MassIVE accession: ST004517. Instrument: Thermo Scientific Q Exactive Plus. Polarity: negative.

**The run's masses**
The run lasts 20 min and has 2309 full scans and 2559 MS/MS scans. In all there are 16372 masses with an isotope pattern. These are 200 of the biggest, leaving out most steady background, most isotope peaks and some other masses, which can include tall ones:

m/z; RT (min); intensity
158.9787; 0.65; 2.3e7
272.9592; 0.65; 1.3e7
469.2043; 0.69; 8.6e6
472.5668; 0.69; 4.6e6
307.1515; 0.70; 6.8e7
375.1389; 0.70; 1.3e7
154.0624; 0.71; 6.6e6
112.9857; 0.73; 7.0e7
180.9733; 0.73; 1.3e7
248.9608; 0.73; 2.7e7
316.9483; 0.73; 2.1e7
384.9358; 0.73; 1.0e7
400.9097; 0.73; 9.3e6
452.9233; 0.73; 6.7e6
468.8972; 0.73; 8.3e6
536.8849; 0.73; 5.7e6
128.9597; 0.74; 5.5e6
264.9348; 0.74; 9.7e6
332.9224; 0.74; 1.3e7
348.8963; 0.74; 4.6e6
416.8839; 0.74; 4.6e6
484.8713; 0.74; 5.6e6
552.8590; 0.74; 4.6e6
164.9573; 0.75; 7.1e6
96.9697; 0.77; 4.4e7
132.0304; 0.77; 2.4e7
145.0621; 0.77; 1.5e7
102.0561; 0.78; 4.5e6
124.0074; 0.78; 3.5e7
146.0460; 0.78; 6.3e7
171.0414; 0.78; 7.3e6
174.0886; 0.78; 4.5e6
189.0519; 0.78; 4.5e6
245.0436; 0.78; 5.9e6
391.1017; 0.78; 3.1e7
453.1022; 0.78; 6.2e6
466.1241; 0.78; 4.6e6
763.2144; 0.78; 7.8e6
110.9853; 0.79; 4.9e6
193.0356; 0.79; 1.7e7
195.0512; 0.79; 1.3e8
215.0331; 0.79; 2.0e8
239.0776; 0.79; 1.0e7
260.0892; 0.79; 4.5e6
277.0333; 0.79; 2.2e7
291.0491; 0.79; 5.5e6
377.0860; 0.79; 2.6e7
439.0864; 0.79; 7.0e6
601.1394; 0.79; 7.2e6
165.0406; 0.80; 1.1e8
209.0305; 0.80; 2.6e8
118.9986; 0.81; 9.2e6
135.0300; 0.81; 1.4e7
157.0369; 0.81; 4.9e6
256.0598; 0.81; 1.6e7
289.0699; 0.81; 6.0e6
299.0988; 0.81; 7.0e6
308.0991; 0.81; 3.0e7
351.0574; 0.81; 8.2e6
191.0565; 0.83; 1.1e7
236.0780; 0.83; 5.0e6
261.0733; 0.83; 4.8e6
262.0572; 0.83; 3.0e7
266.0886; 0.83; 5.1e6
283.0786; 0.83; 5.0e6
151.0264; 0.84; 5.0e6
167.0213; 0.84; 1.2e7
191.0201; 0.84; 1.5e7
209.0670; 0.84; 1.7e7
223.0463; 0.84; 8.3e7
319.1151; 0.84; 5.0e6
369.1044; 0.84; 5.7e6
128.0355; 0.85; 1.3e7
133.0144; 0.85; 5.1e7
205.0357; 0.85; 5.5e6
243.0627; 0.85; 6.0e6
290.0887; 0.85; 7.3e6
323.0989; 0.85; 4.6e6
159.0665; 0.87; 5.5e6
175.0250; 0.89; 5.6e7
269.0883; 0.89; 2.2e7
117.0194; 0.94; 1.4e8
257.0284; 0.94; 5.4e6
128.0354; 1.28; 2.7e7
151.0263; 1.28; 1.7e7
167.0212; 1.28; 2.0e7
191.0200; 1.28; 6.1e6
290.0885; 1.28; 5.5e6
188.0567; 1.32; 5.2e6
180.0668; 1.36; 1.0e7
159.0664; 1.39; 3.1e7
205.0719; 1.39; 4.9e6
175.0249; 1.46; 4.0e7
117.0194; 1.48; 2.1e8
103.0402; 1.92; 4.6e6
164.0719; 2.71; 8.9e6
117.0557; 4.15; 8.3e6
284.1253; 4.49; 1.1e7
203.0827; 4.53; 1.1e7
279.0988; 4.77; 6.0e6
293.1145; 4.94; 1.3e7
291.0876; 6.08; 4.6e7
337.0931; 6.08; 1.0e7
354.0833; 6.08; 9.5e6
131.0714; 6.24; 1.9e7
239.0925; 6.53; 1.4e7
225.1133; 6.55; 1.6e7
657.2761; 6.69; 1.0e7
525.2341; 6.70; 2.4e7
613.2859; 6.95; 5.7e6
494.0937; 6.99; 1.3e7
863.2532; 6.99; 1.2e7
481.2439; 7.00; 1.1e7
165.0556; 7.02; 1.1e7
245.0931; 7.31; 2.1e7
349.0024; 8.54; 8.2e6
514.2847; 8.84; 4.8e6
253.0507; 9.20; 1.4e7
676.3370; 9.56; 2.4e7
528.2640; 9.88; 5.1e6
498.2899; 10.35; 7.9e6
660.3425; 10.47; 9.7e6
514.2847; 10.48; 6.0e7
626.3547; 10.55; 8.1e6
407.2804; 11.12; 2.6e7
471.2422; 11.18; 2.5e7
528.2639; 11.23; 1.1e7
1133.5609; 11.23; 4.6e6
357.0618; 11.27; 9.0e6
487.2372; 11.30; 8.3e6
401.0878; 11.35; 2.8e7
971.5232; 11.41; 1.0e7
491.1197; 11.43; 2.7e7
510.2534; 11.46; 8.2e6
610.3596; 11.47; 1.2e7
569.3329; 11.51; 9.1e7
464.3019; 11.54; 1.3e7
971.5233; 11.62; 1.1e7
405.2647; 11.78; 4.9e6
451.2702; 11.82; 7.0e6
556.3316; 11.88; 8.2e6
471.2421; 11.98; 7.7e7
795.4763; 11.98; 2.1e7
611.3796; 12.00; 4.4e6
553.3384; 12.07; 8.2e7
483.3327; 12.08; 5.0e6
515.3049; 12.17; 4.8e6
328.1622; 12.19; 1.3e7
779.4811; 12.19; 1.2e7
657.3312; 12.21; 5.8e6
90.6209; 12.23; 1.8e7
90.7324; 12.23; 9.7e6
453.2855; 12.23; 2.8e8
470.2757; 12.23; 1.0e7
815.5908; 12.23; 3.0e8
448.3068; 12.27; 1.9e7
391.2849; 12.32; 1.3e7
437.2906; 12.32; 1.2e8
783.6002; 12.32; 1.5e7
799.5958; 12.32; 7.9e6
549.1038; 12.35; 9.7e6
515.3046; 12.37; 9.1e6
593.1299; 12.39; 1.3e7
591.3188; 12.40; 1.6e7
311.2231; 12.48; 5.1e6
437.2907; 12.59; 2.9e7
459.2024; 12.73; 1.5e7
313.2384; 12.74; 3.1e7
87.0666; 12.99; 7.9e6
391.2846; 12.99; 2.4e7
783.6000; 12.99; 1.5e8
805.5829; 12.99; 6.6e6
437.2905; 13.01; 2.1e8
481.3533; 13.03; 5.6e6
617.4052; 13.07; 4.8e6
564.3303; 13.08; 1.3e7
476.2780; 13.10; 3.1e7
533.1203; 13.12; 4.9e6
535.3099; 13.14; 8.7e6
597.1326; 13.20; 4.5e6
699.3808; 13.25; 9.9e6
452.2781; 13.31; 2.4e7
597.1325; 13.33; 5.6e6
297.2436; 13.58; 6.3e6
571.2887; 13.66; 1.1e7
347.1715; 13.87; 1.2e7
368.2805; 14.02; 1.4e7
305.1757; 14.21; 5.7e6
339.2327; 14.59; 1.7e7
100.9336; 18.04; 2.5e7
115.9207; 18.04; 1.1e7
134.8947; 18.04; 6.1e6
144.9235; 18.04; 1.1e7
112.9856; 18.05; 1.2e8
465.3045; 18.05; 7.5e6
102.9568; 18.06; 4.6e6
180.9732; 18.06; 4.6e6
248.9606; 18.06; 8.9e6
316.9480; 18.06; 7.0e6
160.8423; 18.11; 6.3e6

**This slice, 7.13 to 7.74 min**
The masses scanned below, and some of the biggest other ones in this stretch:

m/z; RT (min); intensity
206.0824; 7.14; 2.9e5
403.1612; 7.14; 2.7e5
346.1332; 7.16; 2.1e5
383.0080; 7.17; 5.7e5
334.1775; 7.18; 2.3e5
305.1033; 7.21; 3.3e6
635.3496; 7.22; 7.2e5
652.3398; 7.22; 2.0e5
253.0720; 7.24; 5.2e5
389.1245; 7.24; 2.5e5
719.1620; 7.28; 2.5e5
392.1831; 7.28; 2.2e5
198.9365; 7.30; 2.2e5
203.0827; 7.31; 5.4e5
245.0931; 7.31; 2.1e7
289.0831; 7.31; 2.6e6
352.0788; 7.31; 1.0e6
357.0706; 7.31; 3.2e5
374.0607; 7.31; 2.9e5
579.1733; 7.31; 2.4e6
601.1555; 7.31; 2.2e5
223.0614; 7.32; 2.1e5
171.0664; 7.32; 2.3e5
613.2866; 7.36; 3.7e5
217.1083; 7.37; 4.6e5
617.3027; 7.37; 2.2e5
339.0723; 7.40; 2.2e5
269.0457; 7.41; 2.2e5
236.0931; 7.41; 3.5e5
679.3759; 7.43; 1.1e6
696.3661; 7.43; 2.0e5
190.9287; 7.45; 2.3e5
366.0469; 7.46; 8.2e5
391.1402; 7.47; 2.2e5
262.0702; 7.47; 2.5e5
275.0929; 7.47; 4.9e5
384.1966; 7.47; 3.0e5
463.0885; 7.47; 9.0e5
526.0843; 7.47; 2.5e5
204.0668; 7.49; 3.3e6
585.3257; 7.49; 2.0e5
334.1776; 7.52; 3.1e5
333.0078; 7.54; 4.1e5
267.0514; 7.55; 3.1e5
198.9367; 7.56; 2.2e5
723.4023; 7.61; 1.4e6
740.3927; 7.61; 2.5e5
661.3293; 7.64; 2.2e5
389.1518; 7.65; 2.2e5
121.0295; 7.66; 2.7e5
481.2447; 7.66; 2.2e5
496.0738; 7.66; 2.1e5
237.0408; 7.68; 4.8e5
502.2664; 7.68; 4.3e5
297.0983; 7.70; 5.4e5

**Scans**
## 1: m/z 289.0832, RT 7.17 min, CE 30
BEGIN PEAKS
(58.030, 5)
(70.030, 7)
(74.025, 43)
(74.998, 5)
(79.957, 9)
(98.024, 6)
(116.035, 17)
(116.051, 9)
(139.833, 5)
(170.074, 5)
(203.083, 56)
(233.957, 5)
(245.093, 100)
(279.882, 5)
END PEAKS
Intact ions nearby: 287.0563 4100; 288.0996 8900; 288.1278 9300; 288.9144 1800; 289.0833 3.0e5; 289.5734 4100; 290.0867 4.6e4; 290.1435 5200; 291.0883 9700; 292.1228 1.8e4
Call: Ion C14H13N2O5-, likely [M-H]- of C14H14N2O5; structure open. Estimated probability 0.98. Class: Carboxylic acids and derivatives.
Peak formulas, by exact mass: 245.093 = C13H13N2O3- (CO2 lost); 203.083 = C11H11N2O2- (C3H2O3 lost); 116.051 = C8H6N-; 116.035 = C4H6NO3-; 98.024 = C4H4NO2-; 74.025 = C2H4NO2-; 70.030 = C3H4NO-; 58.030 = C2H4NO-
Candidates for C14H14N2O5 [M-H]-, with the chance of each: Malonyltryptophan, O=C(O)CC(=O)NC(Cc1c[nH]c2ccccc12)C(=O)O: 16%; none of these: 84%

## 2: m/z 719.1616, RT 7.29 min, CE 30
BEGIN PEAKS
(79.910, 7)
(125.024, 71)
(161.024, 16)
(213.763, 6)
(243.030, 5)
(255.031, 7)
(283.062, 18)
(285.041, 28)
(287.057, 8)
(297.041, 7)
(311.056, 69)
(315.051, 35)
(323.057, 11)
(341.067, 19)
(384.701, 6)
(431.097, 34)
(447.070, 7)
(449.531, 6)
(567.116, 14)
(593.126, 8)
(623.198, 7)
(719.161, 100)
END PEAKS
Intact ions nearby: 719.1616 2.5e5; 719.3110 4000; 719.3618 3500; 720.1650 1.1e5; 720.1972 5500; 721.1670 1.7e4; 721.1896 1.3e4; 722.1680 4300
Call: Ion C36H31O16-, likely [M-H]- of C36H32O16; structure open. Estimated probability 0.86.
Peak formulas, by exact mass: 719.161 = C36H31O16- (precursor); 567.116 = C28H23O13-; 431.097 = C21H19O10-; 341.067 = C18H13O7-; 323.057 = C18H11O6-; 315.051 = C16H11O7-; 311.056 = C17H11O6-; 297.041 = C16H9O6-; 285.041 = C15H9O6-; 283.062 = C16H11O5-; 243.030 = C13H7O5-; 161.024 = C9H5O3-; 125.024 = C6H5O3-

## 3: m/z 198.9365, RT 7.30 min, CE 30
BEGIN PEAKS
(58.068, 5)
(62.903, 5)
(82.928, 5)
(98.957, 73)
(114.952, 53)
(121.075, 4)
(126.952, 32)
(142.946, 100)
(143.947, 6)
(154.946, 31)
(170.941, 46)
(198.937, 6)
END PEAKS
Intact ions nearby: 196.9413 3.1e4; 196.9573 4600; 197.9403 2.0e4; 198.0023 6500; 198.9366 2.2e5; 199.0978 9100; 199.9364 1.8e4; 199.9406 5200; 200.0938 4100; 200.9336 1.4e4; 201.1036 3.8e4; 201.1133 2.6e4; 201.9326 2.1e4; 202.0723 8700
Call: Likely inorganic or metal-containing ion. Estimated probability 0.80.

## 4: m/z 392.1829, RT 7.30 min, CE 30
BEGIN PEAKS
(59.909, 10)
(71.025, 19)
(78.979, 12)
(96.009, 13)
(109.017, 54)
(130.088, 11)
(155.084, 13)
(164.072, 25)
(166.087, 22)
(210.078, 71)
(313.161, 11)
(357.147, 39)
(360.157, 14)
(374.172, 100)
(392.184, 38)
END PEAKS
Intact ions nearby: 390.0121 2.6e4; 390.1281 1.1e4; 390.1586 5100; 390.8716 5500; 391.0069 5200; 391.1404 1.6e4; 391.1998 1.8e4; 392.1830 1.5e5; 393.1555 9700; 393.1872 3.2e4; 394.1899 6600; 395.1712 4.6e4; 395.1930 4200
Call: Ion C19H26N3O6-, likely [M-H]- of C19H27N3O6; structure open. Estimated probability 0.95. Class: Polypeptides.
Peak formulas, by exact mass: 392.184 = C19H26N3O6- (precursor); 374.172 = C19H24N3O5- (H2O lost); 360.157 = C18H22N3O5- (CH4O lost); 210.078 = C10H12NO4-; 166.087 = C9H12NO2-; 164.072 = C9H10NO2-; 130.088 = C6H12NO2-; 109.017 = C5H3NO2-•; 96.009 = C4H2NO2-; 71.025 = C2H3N2O-
Candidates for C19H27N3O6 [M-H]-, with the chance of each: Phe-Asp-Ile, CCC(C)C(NC(=O)C(CC(=O)O)NC(=O)C(N)Cc1ccccc1)C(=O)O: 9%; Phe-Asp-Leu, CC(C)CC(NC(=O)C(CC(=O)O)NC(=O)C(N)Cc1ccccc1)C(=O)O: 3%; none of these: 88%

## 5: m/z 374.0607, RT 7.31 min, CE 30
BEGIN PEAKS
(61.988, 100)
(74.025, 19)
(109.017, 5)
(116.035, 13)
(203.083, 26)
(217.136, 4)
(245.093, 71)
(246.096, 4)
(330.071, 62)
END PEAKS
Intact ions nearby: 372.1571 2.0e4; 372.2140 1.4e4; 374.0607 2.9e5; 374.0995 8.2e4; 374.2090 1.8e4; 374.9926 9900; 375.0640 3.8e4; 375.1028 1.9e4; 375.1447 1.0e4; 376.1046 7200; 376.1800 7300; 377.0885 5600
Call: Mass differences fit CO2 to 330.071. Formula: undetermined. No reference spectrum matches.

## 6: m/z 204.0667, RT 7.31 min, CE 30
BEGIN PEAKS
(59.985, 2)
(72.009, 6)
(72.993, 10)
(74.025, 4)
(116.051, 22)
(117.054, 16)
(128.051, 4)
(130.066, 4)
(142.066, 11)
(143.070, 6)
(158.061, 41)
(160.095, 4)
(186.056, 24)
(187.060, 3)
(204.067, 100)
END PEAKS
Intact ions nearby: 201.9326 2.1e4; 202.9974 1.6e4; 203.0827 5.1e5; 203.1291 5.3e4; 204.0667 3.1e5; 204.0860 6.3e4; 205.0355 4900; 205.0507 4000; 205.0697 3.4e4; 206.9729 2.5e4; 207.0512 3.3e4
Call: [M-H]- of Indolelactic acid (C11H11NO3); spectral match. O=C(O)C(O)Cc1c[nH]c2ccccc12. (Organoheterocyclic compounds / Indoles and derivatives).
Peak formulas, by exact mass: 204.067 = C11H10NO3- (precursor); 186.056 = C11H8NO2- (H2O lost); 158.061 = C10H8NO- (CH2O2 lost); 142.066 = C10H8N- (CH2O3 lost); 130.066 = C9H8N- (*Cc1c[nH]c2ccccc12); 128.051 = C9H6N- (*Cc1c[nH]c2ccccc12); 116.051 = C8H6N- (*c1c[nH]c2ccccc12); 72.993 = C2HO3-

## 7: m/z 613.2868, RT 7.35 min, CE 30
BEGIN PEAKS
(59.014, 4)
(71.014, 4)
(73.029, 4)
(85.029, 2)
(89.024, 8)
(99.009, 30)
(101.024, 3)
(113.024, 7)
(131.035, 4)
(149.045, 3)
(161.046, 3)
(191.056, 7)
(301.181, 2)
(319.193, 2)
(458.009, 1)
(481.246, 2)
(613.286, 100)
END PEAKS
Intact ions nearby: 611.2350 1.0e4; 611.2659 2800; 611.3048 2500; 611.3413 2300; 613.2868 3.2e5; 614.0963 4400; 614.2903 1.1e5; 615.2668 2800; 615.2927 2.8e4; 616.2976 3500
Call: Ion C30H45O13-, likely [M-H]- of C30H46O13; structure open. Estimated probability 0.99. Class: Prenol lipids.
Peak formulas, by exact mass: 613.286 = C30H45O13- (precursor); 301.181 = C19H25O3-; 191.056 = C7H11O6-; 161.046 = C6H9O5-; 149.045 = C5H9O5-; 131.035 = C5H7O4-; 113.024 = C5H5O3-; 101.024 = C4H5O3-; 99.009 = C4H3O3-; 89.024 = C3H5O3-; 85.029 = C4H5O2-; 73.029 = C3H5O2-; 71.014 = C3H3O2-; 59.014 = C2H3O2-

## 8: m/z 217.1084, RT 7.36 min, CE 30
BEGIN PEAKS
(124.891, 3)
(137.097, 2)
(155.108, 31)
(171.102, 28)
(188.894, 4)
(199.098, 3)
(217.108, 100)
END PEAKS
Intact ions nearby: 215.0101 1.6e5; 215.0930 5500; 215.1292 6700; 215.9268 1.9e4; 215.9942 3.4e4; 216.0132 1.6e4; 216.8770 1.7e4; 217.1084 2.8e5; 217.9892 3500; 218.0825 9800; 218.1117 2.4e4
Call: The ion is C10H17O5-. Estimated probability 1.00.
Peak formulas, by exact mass: 217.108 = C10H17O5- (precursor); 199.098 = C10H15O4- (H2O lost); 171.102 = C9H15O3- (CH2O2 lost); 155.108 = C9H15O2- (CH2O3 lost); 137.097 = C9H13O- (CH4O4 lost)

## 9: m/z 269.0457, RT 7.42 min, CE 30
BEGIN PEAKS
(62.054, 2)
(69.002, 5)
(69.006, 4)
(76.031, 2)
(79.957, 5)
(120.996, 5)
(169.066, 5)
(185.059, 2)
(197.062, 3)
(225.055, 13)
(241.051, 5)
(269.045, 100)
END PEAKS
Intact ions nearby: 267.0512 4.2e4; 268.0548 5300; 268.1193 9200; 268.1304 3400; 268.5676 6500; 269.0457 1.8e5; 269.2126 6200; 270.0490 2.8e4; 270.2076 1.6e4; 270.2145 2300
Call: Ion C15H9O5-, likely [M-H]- of C15H10O5; structure open.

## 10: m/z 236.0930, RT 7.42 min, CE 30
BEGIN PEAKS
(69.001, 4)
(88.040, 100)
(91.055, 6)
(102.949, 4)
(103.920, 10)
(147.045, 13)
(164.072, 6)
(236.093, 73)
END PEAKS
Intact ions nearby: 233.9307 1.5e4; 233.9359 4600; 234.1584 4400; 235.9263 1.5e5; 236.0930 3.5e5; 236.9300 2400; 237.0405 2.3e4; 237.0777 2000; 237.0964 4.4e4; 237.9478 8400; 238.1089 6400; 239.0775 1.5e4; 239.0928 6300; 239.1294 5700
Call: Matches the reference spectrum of N-lactoyl-phenylalanine. Formula C12H15NO4, ion [M-H]-, structure CC(O)C(=O)NC(Cc1ccccc1)C(=O)O. (Carboxylic acids and derivatives).
Peak formulas, by exact mass: 236.093 = C12H14NO4- (precursor); 164.072 = C9H10NO2- (*NC(Cc1ccccc1)C(=O)O); 147.045 = C9H7O2- (*C(Cc1ccccc1)C(=O)O); 91.055 = C7H7- (*Cc1ccccc1); 88.040 = C3H6NO2-

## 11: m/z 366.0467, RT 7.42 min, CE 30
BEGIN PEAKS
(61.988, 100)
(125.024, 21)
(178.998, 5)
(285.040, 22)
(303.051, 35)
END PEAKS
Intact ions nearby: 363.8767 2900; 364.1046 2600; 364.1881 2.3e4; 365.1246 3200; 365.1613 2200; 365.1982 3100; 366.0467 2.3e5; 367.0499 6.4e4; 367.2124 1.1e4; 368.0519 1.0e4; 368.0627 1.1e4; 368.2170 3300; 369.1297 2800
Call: Tentative composition C15H12NO10-. Estimated probability 0.83.
Peak formulas, by exact mass: 125.024 = C6H5O3-

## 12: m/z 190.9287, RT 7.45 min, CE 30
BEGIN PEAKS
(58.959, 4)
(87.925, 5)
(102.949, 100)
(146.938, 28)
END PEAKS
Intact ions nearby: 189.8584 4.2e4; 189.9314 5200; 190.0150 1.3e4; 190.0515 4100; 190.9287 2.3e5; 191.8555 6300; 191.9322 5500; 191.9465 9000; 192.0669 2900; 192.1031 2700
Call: Likely inorganic or metal-containing ion. Estimated probability 0.80.

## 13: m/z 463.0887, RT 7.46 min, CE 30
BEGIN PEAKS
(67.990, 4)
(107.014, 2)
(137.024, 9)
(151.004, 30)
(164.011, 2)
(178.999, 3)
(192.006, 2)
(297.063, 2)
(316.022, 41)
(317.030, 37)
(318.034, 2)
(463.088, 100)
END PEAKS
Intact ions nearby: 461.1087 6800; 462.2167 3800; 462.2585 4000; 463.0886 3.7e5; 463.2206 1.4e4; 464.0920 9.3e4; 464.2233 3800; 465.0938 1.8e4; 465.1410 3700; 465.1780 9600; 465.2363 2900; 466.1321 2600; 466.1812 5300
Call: The ion is C21H19O12-. Estimated probability 0.99. Class: Flavonoids.
Peak formulas, by exact mass: 463.088 = C21H19O12- (precursor); 317.030 = C15H9O8-; 316.022 = C15H8O8-•; 137.024 = C7H5O3-; 67.990 = C3O2-•

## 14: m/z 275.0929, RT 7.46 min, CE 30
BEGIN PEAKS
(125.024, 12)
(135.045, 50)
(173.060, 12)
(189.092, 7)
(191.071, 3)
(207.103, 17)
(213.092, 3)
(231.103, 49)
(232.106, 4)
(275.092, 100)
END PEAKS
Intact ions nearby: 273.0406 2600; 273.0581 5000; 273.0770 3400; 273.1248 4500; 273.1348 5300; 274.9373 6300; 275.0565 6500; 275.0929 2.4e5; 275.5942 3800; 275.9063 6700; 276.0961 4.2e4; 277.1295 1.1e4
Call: Tentatively 2-[3-(3,4-dihydroxyphenyl)propyl]benzene-1,3,5-triol, Oc1cc(O)c(CCCc2ccc(O)c(O)c2)c(O)c1 (C15H16O5, [M-H]-). Estimated probability 0.67. Class: Linear 1,3-diarylpropanoids.
Peak formulas, by exact mass: 275.092 = C15H15O5- (precursor); 231.103 = C14H15O3- (CO2 lost); 213.092 = C14H13O2- (CH2O3 lost); 191.071 = C11H11O3- (C4H4O2 lost); 189.092 = C12H13O2- (C3H2O3 lost); 173.060 = C11H9O2-; 135.045 = C8H7O2-; 125.024 = C6H5O3-
Candidates for C15H16O5 [M-H]-, with the chance of each: 2-[3-(3,4-dihydroxyphenyl)propyl]benzene-1,3,5-triol, Oc1cc(O)c(CCCc2ccc(O)c(O)c2)c(O)c1: 67%; none of these: 33%

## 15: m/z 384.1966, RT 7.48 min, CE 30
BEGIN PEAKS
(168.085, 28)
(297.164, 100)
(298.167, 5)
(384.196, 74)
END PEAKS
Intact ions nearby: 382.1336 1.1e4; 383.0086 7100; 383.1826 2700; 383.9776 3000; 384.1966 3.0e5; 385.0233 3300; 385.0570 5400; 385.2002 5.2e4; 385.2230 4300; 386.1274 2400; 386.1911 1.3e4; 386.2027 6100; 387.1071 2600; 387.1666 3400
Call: Tentative formulas, best first: C18H30N3O4S- 0.90; C26H26NO2- 0.08. If right, neutral C18H31N3O4S, [M-H]-. If C18H30N3O4S-: peaks explained: 297.164 C15H25N2O2S-, 168.085 C9H14NS-. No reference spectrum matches.

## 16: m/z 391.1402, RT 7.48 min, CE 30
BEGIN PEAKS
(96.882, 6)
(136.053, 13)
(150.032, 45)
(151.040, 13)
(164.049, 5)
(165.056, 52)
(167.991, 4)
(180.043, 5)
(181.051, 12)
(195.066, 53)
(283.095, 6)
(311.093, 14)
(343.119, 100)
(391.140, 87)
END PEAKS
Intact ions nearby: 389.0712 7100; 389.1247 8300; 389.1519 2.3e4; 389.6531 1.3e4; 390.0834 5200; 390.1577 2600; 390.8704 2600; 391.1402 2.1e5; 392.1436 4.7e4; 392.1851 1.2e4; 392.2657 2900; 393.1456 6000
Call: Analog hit: methyl 4-[1,3-dihydroxy-1-(4-hydroxy-3-methoxyphenyl)propan-2-yl]oxy-3-methoxybenzoate | COC(=O)c1ccc(OC(CO)C(O)c2ccc(O)c(OC)c2)c(OC)c1 | [M-H]- | delta +14.0157 | +CH2. So [M-H]- of C20H24O8. Treat the relationship as a lead only.
Peak formulas, by exact mass: 391.140 = C20H23O8- (precursor); 343.119 = C19H19O6- (CH4O2 lost); 195.066 = C10H11O4-; 181.051 = C9H9O4-; 165.056 = C9H9O3-; 150.032 = C8H6O3-•; 136.053 = C8H8O2-•

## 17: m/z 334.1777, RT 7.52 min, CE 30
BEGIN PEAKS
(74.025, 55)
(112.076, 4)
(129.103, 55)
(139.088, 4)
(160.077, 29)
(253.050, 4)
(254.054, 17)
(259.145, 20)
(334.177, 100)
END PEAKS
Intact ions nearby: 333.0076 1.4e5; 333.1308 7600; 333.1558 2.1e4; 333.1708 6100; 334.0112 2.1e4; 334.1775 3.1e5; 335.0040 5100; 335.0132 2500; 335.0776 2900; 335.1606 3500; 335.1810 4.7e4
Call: Ion C17H24N3O4-, likely [M-H]- of C17H25N3O4; structure open. Estimated probability 0.77.
Peak formulas, by exact mass: 334.177 = C17H24N3O4- (precursor); 259.145 = C15H19N2O2- (C2H5NO2 lost); 160.077 = C10H10NO-; 139.088 = C7H11N2O-; 129.103 = C6H13N2O-; 112.076 = C6H10NO-; 74.025 = C2H4NO2-
Candidates for C17H25N3O4 [M-H]-, with the chance of each: Leu-Phe-Gly, CC(C)CC(N)C(=O)NC(Cc1ccccc1)C(=O)NCC(=O)O: 19%; Ile-Phe-Gly, CCC(C)C(N)C(=O)NC(Cc1ccccc1)C(=O)NCC(=O)O: 12%; NCCCCCC(=O)NC(Cc1ccccc1)C(=O)NCC(=O)O: 6%; none of these: 63%

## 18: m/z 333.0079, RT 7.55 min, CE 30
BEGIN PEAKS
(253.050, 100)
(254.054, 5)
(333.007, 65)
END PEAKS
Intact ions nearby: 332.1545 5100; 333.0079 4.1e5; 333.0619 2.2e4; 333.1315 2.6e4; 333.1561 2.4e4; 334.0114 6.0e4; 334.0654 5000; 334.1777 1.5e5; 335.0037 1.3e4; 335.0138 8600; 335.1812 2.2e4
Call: Ion C15H9O7S-, likely [M-H]- of C15H10O7S; structure open. Estimated probability 0.98.
Peak formulas, by exact mass: 333.007 = C15H9O7S- (precursor); 253.050 = C15H9O4- (SO3 lost)
Candidates for C15H10O7S [M-H]-, with the chance of each: Daidzein 4'-sulfate, O=c1c(-c2ccc(OS(=O)(=O)O)cc2)coc2cc(O)ccc12: 10%; [3-(4-hydroxyphenyl)-4-oxochromen-7-yl] hydrogen sulfate, O=c1c(-c2ccc(O)cc2)coc2cc(OS(=O)(=O)O)ccc12: 3%; none of these: 87%

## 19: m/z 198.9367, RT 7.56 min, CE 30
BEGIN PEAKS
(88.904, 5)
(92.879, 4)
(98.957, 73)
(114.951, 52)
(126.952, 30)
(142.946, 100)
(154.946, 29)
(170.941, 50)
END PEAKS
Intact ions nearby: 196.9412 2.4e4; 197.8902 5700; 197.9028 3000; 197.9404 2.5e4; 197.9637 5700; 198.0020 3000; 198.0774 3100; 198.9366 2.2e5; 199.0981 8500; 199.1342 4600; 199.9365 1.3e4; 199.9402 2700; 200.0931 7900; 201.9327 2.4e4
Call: Likely inorganic or metal-containing ion. Estimated probability 0.80.

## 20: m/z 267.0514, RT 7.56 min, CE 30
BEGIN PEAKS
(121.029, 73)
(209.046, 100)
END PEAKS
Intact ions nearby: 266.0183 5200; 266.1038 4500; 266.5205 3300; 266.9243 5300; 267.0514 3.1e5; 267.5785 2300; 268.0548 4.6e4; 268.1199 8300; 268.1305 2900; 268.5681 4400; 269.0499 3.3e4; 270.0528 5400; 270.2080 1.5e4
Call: Ion C12H11O7-, likely [M-H]- of C12H12O7; structure open. Estimated probability 0.99. Class: Benzene and substituted derivatives.
Peak formulas, by exact mass: 209.046 = C10H9O5- (C2H2O2 lost); 121.029 = C7H5O2-
Candidates for C12H12O7 [M-H]-, with the chance of each: O=C(O)COC(=O)c1ccc(C(=O)OCCO)cc1 (in silico): 14%; none of these: 86%

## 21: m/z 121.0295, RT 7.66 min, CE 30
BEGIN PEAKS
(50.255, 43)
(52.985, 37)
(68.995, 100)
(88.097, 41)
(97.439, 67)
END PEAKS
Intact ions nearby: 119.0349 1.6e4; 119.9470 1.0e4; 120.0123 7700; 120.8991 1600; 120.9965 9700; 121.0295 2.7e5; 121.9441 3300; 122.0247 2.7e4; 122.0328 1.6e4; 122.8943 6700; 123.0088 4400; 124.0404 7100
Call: Ion C7H5O2-, likely [M-H]- of C7H6O2; structure open. Some main peaks are unassigned, so the spectrum may be mixed.

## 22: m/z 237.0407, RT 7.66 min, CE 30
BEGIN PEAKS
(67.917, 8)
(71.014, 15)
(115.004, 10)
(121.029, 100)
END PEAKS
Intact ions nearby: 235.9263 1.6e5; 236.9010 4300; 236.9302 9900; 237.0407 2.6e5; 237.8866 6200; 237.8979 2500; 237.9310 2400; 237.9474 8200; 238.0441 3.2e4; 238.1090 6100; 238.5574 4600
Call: Ion C11H9O6-, likely [M-H]- of C11H10O6; structure open. Estimated probability 0.99. Class: Benzene and substituted derivatives.
Peak formulas, by exact mass: 121.029 = C7H5O2-; 115.004 = C4H3O4-; 71.014 = C3H3O2-
Candidates for C11H10O6 [M-H]-, with the chance of each: 2-(benzoyloxy)butanedioic acid, O=C(O)CC(OC(=O)c1ccccc1)C(=O)O: 60%; none of these: 40%

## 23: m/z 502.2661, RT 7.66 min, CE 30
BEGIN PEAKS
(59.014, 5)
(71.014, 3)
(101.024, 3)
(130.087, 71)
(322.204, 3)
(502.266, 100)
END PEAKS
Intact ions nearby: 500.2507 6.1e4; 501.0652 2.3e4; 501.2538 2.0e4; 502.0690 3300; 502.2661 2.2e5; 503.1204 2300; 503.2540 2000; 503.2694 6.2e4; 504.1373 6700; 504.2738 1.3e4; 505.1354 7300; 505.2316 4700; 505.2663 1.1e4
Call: Ion C24H40NO10-, likely [M-H]- of C24H41NO10; structure open. Estimated probability 0.97.
Peak formulas, by exact mass: 502.266 = C24H40NO10- (precursor); 130.087 = C6H12NO2-; 101.024 = C4H5O3-; 71.014 = C3H3O2-; 59.014 = C2H3O2-

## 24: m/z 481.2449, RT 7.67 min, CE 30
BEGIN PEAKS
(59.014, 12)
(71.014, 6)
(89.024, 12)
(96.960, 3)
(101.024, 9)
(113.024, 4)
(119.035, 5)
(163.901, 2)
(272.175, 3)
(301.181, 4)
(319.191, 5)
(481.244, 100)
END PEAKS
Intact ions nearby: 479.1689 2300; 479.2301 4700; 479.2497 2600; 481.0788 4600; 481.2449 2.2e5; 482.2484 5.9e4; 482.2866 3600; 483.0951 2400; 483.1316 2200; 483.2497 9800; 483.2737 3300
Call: Level 3: related to the [M-H]- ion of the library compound, CC(C)=CCc1cc(OC2OC(CO)C(O)C(O)C2O)cc(CC=C(C)C)c1C(O)C(=O)O, with +CH4 (+16.0313 Da). Formula C25H38O9, [M-H]-. Treat the relationship as a lead only.
Peak formulas, by exact mass: 481.244 = C25H37O9- (precursor); 319.191 = C19H27O4-; 301.181 = C19H25O3-; 119.035 = C4H7O4-; 113.024 = C5H5O3-; 101.024 = C4H5O3-; 89.024 = C3H5O3-; 71.014 = C3H3O2-; 59.014 = C2H3O2-

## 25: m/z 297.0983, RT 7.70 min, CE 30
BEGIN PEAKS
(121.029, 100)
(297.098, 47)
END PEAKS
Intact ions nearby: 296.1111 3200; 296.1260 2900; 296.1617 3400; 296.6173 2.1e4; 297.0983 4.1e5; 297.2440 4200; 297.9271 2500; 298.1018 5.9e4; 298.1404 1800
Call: Ion C14H17O7-, likely [M-H]- of C14H18O7; structure open. Estimated probability 0.85. Class: Benzene and substituted derivatives.
Peak formulas, by exact mass: 297.098 = C14H17O7- (precursor); 121.029 = C7H5O2-
Candidates for C14H18O7 [M-H]-, with the chance of each: 4-[2-[2-(2-hydroxyethoxy)ethoxy]ethoxycarbonyl]benzoic acid, O=C(O)c1ccc(C(=O)OCCOCCOCCO)cc1: 49%; 3-[2-[2-(2-hydroxyethoxy)ethoxy]ethoxycarbonyl]benzoic acid, O=C(O)c1cccc(C(=O)OCCOCCOCCO)c1: 12%; none of these: 39%

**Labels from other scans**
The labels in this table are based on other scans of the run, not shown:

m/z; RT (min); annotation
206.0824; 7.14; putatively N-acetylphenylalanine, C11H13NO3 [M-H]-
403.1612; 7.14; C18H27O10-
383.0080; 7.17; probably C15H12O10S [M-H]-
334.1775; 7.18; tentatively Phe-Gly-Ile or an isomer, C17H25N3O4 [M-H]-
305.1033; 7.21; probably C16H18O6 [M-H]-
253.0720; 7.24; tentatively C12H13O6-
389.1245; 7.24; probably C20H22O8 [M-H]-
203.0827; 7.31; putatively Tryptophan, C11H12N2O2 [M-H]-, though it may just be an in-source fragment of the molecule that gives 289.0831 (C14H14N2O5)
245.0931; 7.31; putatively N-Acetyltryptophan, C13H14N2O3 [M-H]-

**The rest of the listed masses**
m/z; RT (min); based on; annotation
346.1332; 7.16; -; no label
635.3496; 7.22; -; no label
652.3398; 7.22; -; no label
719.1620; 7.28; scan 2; probably C36H32O16 [M-H]-
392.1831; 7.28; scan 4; probably C19H27N3O6 [M-H]-
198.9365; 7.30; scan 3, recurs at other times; probably an inorganic or metal-containing ion (perhaps background, or a peak's tail)
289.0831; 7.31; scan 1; probably C14H14N2O5 [M-H]-
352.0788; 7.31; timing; probably [M+NO3]- of the molecule that gives 289.0831 (C14H14N2O5)
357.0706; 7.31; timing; probably [M-H+HCOONa]- of the molecule that gives 289.0831 (C14H14N2O5)
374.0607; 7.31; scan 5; no label
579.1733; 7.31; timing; probably [2M-H]- of the molecule that gives 289.0831 (C14H14N2O5)
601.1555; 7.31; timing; probably [2M+Na-2H]- of the molecule that gives 289.0831 (C14H14N2O5)
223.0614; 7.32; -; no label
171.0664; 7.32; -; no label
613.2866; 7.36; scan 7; probably C30H46O13 [M-H]-
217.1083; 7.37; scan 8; C10H17O5-
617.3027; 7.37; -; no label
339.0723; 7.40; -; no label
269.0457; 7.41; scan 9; probably C15H10O5 [M-H]-
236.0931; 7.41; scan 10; putatively N-lactoyl-phenylalanine, C12H15NO4 [M-H]-
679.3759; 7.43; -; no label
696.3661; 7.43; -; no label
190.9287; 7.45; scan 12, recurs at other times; probably an inorganic or metal-containing ion (perhaps background, or a peak's tail)
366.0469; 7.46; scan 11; tentatively C15H12NO10-
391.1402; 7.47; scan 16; probably C20H24O8 [M-H]-
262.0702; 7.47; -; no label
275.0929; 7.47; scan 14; tentatively 2-[3-(3,4-dihydroxyphenyl)propyl]benzene-1,3,5-triol, C15H16O5 [M-H]-
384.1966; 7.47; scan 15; no label
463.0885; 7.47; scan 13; C21H19O12-
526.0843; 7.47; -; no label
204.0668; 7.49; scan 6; putatively Indolelactic acid, C11H11NO3 [M-H]-
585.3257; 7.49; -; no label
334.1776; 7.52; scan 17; probably C17H25N3O4 [M-H]-
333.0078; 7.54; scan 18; probably C15H10O7S [M-H]-
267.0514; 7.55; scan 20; probably C12H12O7 [M-H]-
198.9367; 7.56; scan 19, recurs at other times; probably an inorganic or metal-containing ion (perhaps background, or a peak's tail)
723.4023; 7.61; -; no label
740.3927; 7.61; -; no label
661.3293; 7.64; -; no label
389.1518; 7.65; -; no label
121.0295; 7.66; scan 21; probably C7H6O2 [M-H]- (the spectrum may be mixed)
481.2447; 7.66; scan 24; probably C25H38O9 [M-H]-
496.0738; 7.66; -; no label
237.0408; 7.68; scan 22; probably C11H10O6 [M-H]-
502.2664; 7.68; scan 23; probably C24H41NO10 [M-H]-
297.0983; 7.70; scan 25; probably C14H18O7 [M-H]-

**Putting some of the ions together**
- At 7.31 min, 5 masses probably come from one molecule, C14H14N2O5: 289.0831 [M-H]-, 352.0788 [M+NO3]-, 357.0706 [M-H+HCOONa]-, 579.1733 [2M-H]- and 601.1555 [2M+Na-2H]-.